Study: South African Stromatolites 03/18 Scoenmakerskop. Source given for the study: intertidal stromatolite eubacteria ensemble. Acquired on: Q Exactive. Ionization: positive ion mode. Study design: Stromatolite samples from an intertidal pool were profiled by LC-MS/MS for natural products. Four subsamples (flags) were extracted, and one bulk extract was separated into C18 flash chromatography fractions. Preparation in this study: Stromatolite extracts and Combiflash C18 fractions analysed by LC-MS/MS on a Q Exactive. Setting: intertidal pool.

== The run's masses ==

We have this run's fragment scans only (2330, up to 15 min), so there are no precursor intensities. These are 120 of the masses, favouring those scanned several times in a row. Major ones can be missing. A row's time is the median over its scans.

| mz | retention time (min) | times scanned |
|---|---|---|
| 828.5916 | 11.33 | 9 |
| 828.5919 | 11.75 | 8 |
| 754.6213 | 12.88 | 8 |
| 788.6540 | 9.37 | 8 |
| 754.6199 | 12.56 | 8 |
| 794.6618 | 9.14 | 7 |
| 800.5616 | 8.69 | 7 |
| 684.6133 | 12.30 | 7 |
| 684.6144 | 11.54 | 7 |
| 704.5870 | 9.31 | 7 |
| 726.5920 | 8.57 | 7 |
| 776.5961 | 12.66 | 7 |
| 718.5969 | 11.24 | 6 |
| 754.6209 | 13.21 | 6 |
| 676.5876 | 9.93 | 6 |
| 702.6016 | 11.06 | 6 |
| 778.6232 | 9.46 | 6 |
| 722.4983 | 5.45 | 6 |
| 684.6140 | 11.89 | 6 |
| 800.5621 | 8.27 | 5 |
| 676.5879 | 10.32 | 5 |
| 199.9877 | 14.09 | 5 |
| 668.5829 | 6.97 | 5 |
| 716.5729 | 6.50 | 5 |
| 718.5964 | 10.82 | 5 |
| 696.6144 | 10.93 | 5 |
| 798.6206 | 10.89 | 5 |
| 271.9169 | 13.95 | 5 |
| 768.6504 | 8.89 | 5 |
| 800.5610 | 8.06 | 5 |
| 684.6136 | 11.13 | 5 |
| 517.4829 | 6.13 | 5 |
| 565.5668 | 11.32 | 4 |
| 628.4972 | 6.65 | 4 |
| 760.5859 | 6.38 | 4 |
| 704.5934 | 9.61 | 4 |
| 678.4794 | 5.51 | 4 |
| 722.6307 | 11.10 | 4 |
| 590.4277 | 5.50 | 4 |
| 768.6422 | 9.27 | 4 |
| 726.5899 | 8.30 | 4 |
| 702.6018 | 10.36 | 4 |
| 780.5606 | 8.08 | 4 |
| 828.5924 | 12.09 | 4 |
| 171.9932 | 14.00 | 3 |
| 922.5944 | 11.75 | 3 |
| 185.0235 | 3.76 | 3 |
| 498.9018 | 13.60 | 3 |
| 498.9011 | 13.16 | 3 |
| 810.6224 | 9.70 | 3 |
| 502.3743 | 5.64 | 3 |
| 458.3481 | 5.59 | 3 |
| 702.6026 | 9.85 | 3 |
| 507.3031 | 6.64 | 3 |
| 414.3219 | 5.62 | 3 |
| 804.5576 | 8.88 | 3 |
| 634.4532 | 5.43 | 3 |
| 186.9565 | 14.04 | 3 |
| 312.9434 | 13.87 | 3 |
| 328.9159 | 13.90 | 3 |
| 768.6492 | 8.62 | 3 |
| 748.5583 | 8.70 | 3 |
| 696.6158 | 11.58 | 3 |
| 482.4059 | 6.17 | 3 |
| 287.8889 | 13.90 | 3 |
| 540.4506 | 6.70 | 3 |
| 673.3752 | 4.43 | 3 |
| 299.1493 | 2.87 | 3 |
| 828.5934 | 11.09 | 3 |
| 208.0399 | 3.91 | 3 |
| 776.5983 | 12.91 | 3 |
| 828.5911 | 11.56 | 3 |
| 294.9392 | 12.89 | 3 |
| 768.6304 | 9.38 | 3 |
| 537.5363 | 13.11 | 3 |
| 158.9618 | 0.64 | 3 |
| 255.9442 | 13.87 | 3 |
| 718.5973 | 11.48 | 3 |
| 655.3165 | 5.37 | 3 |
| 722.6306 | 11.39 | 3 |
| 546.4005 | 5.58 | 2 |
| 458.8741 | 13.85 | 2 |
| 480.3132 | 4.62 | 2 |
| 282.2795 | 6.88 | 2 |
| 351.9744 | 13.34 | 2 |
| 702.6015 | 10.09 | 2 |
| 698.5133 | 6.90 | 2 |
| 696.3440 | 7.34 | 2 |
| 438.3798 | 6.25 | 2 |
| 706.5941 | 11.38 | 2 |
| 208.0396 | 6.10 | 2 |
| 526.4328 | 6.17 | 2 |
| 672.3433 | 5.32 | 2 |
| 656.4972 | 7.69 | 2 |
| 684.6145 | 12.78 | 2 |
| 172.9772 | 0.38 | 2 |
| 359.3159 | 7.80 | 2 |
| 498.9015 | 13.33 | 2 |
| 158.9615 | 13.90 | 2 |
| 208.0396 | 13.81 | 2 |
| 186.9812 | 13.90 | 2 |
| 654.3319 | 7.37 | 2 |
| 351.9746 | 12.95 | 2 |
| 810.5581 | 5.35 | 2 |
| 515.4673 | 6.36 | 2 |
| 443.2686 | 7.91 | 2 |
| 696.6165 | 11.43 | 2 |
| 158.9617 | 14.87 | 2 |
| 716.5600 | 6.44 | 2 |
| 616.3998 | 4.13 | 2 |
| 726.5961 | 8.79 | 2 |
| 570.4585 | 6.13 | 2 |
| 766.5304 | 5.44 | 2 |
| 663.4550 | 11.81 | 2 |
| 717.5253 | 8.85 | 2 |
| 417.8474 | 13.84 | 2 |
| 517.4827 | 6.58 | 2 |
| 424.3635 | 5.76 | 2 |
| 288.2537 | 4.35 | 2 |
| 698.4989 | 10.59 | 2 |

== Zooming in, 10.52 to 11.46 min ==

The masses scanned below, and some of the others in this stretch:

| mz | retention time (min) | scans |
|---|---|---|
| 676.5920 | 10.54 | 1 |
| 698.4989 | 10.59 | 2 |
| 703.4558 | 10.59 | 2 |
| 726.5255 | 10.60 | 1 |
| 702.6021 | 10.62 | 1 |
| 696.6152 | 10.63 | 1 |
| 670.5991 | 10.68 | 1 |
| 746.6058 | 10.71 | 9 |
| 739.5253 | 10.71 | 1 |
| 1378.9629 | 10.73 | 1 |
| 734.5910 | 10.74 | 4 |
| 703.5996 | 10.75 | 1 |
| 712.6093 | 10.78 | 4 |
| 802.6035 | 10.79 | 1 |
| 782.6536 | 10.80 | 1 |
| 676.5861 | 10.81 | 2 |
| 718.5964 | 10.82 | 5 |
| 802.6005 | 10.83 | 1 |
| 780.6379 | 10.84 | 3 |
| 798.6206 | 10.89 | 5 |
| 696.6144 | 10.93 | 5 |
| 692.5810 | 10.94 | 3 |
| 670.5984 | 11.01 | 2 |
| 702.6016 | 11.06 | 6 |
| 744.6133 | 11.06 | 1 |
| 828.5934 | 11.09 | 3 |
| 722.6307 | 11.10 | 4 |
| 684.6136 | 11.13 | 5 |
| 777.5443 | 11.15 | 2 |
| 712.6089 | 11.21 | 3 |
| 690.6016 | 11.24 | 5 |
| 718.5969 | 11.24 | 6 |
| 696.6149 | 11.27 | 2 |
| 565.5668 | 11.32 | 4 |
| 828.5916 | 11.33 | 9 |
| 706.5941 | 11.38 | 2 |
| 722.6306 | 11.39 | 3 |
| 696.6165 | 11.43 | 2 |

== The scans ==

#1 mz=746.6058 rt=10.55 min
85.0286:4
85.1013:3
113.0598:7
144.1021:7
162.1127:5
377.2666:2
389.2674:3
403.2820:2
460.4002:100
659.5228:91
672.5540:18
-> Small ions: 162.1127 C7H16NO3+, 144.1021 C7H14NO2+, 113.0598 C6H9O2+. Formula: undetermined. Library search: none.

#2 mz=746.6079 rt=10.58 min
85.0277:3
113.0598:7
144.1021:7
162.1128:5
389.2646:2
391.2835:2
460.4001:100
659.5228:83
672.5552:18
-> Best ion formula, uncertain: C49H80NO4+. A better scan would help confirm this.

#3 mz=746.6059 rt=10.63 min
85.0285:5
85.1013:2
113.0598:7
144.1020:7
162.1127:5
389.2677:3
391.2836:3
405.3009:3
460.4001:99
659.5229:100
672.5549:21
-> Best ion formula, uncertain: C49H80NO4+. A better scan would help confirm this.

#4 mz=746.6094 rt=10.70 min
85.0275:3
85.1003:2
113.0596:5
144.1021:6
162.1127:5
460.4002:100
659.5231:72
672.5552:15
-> Best ion formula, uncertain: C49H80NO4+. A better scan would help confirm this.

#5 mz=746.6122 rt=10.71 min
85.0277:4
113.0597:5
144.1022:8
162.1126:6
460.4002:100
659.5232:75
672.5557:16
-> Best ion formula, uncertain: C49H80NO4+. A better scan would help confirm this.

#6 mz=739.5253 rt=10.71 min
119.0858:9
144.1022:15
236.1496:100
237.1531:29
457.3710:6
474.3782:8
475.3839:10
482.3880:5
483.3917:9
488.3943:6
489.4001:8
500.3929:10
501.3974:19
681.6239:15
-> Small ions: 144.1022 C7H14NO2+, 119.0858 C9H11+. Formula: undetermined. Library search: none.

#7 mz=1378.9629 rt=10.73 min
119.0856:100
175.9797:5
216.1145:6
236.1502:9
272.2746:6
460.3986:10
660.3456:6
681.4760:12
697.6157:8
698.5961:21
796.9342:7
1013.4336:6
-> C84H132NO14+; most likely C42H64O7 as [2M+NH4]+. No structure assigned. This ion alone may not settle the call. (p = 0.73).
Fragment ions:
119.0856: C9H11+
236.1502: C10H22NO5+
460.3986: C26H54NO5+

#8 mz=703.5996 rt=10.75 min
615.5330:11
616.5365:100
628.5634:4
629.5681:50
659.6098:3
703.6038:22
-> Best ion formula, uncertain: C41H80N2NaO5+. This ion alone may not settle the call.

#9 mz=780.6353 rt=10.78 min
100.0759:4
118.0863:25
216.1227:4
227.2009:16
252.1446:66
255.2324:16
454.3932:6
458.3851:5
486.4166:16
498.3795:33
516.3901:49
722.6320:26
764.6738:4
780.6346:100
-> Small ions: 118.0863 C5H12NO2+, 100.0759 C5H10NO+. Formula: undetermined. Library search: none.

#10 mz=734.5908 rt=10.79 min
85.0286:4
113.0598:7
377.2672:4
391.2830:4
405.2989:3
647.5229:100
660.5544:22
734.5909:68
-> Small ions: 113.0598 C6H9O2+. Formula candidates: C42H81NNaO7+, score 0.20. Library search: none.

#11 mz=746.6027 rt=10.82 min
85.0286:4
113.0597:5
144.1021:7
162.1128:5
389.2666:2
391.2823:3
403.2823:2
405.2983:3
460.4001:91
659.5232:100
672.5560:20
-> Small ions: 144.1021 C7H14NO2+, 113.0597 C6H9O2+. Formula: undetermined. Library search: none.

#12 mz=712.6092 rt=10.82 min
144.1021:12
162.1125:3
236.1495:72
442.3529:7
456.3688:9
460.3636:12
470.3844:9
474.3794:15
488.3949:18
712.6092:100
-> DGTS 32:0, C42H81NO7, [M+H]+; DGTS or DGTA betaine lipid by its class-specific fragments.
Fragment ions:
144.1021: C7H14NO2+
162.1125: C7H16NO3+
236.1495: C10H22NO5+
442.3529: C25H48NO5+
456.3688: C26H50NO5+
460.3636: C25H50NO6+
470.3844: C27H52NO5+
474.3794: C26H52NO6+
488.3949: C27H54NO6+
712.6092: C42H82NO7+ precursor

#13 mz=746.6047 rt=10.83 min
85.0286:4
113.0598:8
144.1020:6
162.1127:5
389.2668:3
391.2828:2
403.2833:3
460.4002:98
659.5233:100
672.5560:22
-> Small ions: 162.1127 C7H16NO3+, 144.1020 C7H14NO2+, 113.0598 C6H9O2+. Formula: undetermined. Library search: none.

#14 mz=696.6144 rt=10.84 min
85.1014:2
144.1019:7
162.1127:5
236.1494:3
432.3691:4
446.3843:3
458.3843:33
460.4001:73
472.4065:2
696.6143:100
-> Formula only (level 4): ion C42H82NO6+; adduct uncertain.
Fragment ions:
162.1127: C7H16NO3+
432.3691: C24H50NO5+
446.3843: C25H52NO5+
458.3843: C26H52NO5+
460.4001: C26H54NO5+
696.6143: C42H82NO6+ precursor

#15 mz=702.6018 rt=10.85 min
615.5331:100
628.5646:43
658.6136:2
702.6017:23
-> Formula candidates: C44H80NO5+, score 0.28; C42H81NNaO5+, score 0.10. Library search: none.

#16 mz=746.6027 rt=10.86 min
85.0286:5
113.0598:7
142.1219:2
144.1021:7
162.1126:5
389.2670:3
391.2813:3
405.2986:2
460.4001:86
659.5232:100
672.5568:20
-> Small ions: 144.1021 C7H14NO2+, 113.0598 C6H9O2+. Formula: undetermined. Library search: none.

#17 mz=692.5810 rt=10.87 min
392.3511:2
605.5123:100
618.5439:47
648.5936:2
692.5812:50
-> Formula candidates: C42H78NO6+, score 0.19; C40H79NNaO6+, score 0.10. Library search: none.

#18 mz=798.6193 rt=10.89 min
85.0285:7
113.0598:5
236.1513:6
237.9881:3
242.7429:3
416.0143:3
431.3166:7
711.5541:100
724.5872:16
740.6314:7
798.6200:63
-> Small ions: 113.0598 C6H9O2+, 85.0285 C4H5O2+. Formula: undetermined. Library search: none.

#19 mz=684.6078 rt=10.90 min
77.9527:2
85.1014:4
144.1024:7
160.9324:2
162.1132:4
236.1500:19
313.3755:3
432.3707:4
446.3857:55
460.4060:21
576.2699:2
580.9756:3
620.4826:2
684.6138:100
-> Small ions: 162.1132 C7H16NO3+, 144.1024 C7H14NO2+, 85.1014 C6H13+. Formula: undetermined. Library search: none.

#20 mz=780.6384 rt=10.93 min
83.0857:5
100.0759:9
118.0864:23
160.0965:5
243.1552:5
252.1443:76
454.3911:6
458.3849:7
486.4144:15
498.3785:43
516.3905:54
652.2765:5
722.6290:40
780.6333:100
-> Small ions: 118.0864 C5H12NO2+, 100.0759 C5H10NO+, 83.0857 C6H11+. Formula: undetermined. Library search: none.

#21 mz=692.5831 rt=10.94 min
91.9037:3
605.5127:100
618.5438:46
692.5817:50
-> Best ion formula, uncertain: C40H79NNaO6+. This ion alone may not settle the call. (p = 0.85).
Fragment ions:
618.5438: C37H73NNaO4+ (loss of C3H6O2)
692.5817: C40H79NNaO6+ precursor

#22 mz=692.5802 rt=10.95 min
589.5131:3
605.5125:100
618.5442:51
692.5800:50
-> Best ion formula, uncertain: C40H79NNaO6+. This ion alone may not settle the call. (p = 0.87)

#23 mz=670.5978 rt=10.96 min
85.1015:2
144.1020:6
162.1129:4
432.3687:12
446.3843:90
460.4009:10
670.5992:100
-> Best ion formula, uncertain: C40H80NO6+. (p = 0.89).
Fragment ions:
144.1020: C7H14NO2+
162.1129: C7H16NO3+
432.3687: C24H50NO5+
446.3843: C25H52NO5+
460.4009: C26H54NO5+
670.5992: C40H80NO6+ precursor

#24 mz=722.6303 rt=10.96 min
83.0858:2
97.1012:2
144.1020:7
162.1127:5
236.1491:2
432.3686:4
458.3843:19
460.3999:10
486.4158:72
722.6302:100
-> Best ion formula, uncertain: C44H84NO6+. (p = 0.57).
Fragment ions:
144.1020: C7H14NO2+
162.1127: C7H16NO3+
432.3686: C24H50NO5+
458.3843: C26H52NO5+
460.3999: C26H54NO5+
486.4158: C28H56NO5+
722.6302: C44H84NO6+ precursor

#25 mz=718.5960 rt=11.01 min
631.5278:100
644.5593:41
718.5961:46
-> Formula candidates: C39H80N3O8+, score 0.08. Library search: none.

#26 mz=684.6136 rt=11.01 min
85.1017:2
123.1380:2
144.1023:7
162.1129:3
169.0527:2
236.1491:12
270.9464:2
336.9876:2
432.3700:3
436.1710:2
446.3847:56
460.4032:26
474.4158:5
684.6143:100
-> Best ion formula, uncertain: C41H82NO6+. (p = 0.50).
Fragment ions:
144.1023: C7H14NO2+
162.1129: C7H16NO3+
236.1491: C10H22NO5+
432.3700: C24H50NO5+
446.3847: C25H52NO5+
474.4158: C27H56NO5+
684.6143: C41H82NO6+ precursor

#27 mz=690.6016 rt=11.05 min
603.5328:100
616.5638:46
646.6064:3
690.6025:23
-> Formula candidates: C41H81NNaO5+, score 0.11. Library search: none.

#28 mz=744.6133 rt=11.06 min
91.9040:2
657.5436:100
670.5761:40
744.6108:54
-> Formula candidates: C46H82NO6+, score 0.50. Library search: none.

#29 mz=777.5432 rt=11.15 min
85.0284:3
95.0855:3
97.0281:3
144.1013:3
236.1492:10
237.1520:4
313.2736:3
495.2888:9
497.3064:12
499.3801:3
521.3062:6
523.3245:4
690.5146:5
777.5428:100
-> Best ion formula, uncertain: C45H78O8P+. This ion alone may not settle the call.

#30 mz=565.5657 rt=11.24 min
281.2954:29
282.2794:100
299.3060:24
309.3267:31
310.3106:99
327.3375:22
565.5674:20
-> [M+H]+ of C36H72N2O2; probably N-[2-(hexadecanoylamino)ethyl]octadecanamide, CCCCCCCCCCCCCCCCCC(=O)NCCNC(=O)CCCCCCCCCCCCCCC or a near isomer. (p = 0.73). Likely class: Fatty Acyls.
Fragment ions:
281.2954: C18H37N2+
282.2794: C18H36NO+
299.3060: C18H39N2O+
309.3267: C20H41N2+
310.3106: C20H40NO+
327.3375: C20H43N2O+
565.5674: C36H73N2O2+ precursor

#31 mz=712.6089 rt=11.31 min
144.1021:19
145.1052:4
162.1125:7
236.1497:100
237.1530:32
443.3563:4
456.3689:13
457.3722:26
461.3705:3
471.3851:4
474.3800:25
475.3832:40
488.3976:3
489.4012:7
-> DGTS 32:0, C42H81NO7, [M+H]+; DGTS or DGTA betaine lipid by its class-specific fragments. Sum composition; the individual chains are not resolved.
Fragment ions:
144.1021: C7H14NO2+
162.1125: C7H16NO3+
236.1497: C10H22NO5+
456.3689: C26H50NO5+
474.3800: C26H52NO6+

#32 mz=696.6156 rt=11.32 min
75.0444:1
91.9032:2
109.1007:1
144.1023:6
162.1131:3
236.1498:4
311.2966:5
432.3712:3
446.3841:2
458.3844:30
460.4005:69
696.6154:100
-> Precursor ion composition C42H82NO6+; no structure assigned.
Fragment ions:
162.1131: C7H16NO3+
236.1498: C10H22NO5+
458.3844: C26H52NO5+
460.4005: C26H54NO5+
696.6154: C42H82NO6+ precursor

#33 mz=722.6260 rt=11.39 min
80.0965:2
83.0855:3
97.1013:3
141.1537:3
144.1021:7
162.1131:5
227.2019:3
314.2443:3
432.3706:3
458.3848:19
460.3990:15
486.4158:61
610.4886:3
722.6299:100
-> Best ion formula, uncertain: C44H84NO6+. (p = 0.57).
Fragment ions:
83.0855: C6H11+
97.1013: C7H13+
144.1021: C7H14NO2+
162.1131: C7H16NO3+
432.3706: C24H50NO5+
458.3848: C26H52NO5+
460.3990: C26H54NO5+
486.4158: C28H56NO5+
722.6299: C44H84NO6+ precursor

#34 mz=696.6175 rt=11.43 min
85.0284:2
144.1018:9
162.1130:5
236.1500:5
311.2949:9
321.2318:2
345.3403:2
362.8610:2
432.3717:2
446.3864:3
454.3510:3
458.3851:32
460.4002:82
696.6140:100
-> Small ions: 162.1130 C7H16NO3+. Formula candidates: C42H82NO6+, score 0.44. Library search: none.

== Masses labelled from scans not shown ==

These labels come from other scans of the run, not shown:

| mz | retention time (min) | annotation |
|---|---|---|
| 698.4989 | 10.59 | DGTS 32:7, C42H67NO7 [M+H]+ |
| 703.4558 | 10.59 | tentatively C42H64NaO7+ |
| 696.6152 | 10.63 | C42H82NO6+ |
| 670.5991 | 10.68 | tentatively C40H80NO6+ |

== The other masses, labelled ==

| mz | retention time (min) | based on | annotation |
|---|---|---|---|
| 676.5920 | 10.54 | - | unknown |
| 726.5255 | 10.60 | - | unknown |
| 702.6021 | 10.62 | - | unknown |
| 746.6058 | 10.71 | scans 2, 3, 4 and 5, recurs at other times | tentatively C49H80NO4+ (perhaps background, or a peak's tail) |
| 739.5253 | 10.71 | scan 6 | unknown |
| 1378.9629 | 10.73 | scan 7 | probably C42H64O7 [2M+NH4]+ |
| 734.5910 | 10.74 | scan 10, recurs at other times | unknown (perhaps background, or a peak's tail) |
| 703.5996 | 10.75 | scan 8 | tentatively C41H80N2NaO5+ |
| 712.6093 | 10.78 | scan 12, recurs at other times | DGTS 32:0, C42H81NO7 [M+H]+ (perhaps background, or a peak's tail) |
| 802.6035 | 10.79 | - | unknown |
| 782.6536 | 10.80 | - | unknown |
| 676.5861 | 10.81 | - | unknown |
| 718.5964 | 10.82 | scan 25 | unknown |
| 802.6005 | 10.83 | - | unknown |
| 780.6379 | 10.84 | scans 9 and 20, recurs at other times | unknown (perhaps background, or a peak's tail) |
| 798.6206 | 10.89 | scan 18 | unknown |
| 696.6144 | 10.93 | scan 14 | C42H82NO6+ |
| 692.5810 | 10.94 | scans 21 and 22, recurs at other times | tentatively C40H79NNaO6+ (perhaps background, or a peak's tail) |
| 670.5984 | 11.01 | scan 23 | tentatively C40H80NO6+ |
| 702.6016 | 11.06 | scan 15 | unknown |
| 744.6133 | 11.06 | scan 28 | unknown |
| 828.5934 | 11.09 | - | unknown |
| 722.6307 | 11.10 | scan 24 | tentatively C44H84NO6+ |
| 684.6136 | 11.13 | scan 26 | tentatively C41H82NO6+ |
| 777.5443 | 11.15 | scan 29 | tentatively C45H78O8P+ |
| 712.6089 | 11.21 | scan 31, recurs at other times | DGTS 32:0, C42H81NO7 [M+H]+ (perhaps background, or a peak's tail) |
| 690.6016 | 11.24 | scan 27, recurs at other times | unknown (perhaps background, or a peak's tail) |
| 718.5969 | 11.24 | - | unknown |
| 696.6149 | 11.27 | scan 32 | C42H82NO6+ |
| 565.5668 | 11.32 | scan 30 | likely N-[2-(hexadecanoylamino)ethyl]octadecanamide or an isomer, C36H72N2O2 [M+H]+, usually a lab contaminant |
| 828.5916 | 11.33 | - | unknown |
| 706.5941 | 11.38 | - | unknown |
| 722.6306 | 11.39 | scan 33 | tentatively C44H84NO6+ |
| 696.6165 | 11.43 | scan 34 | unknown |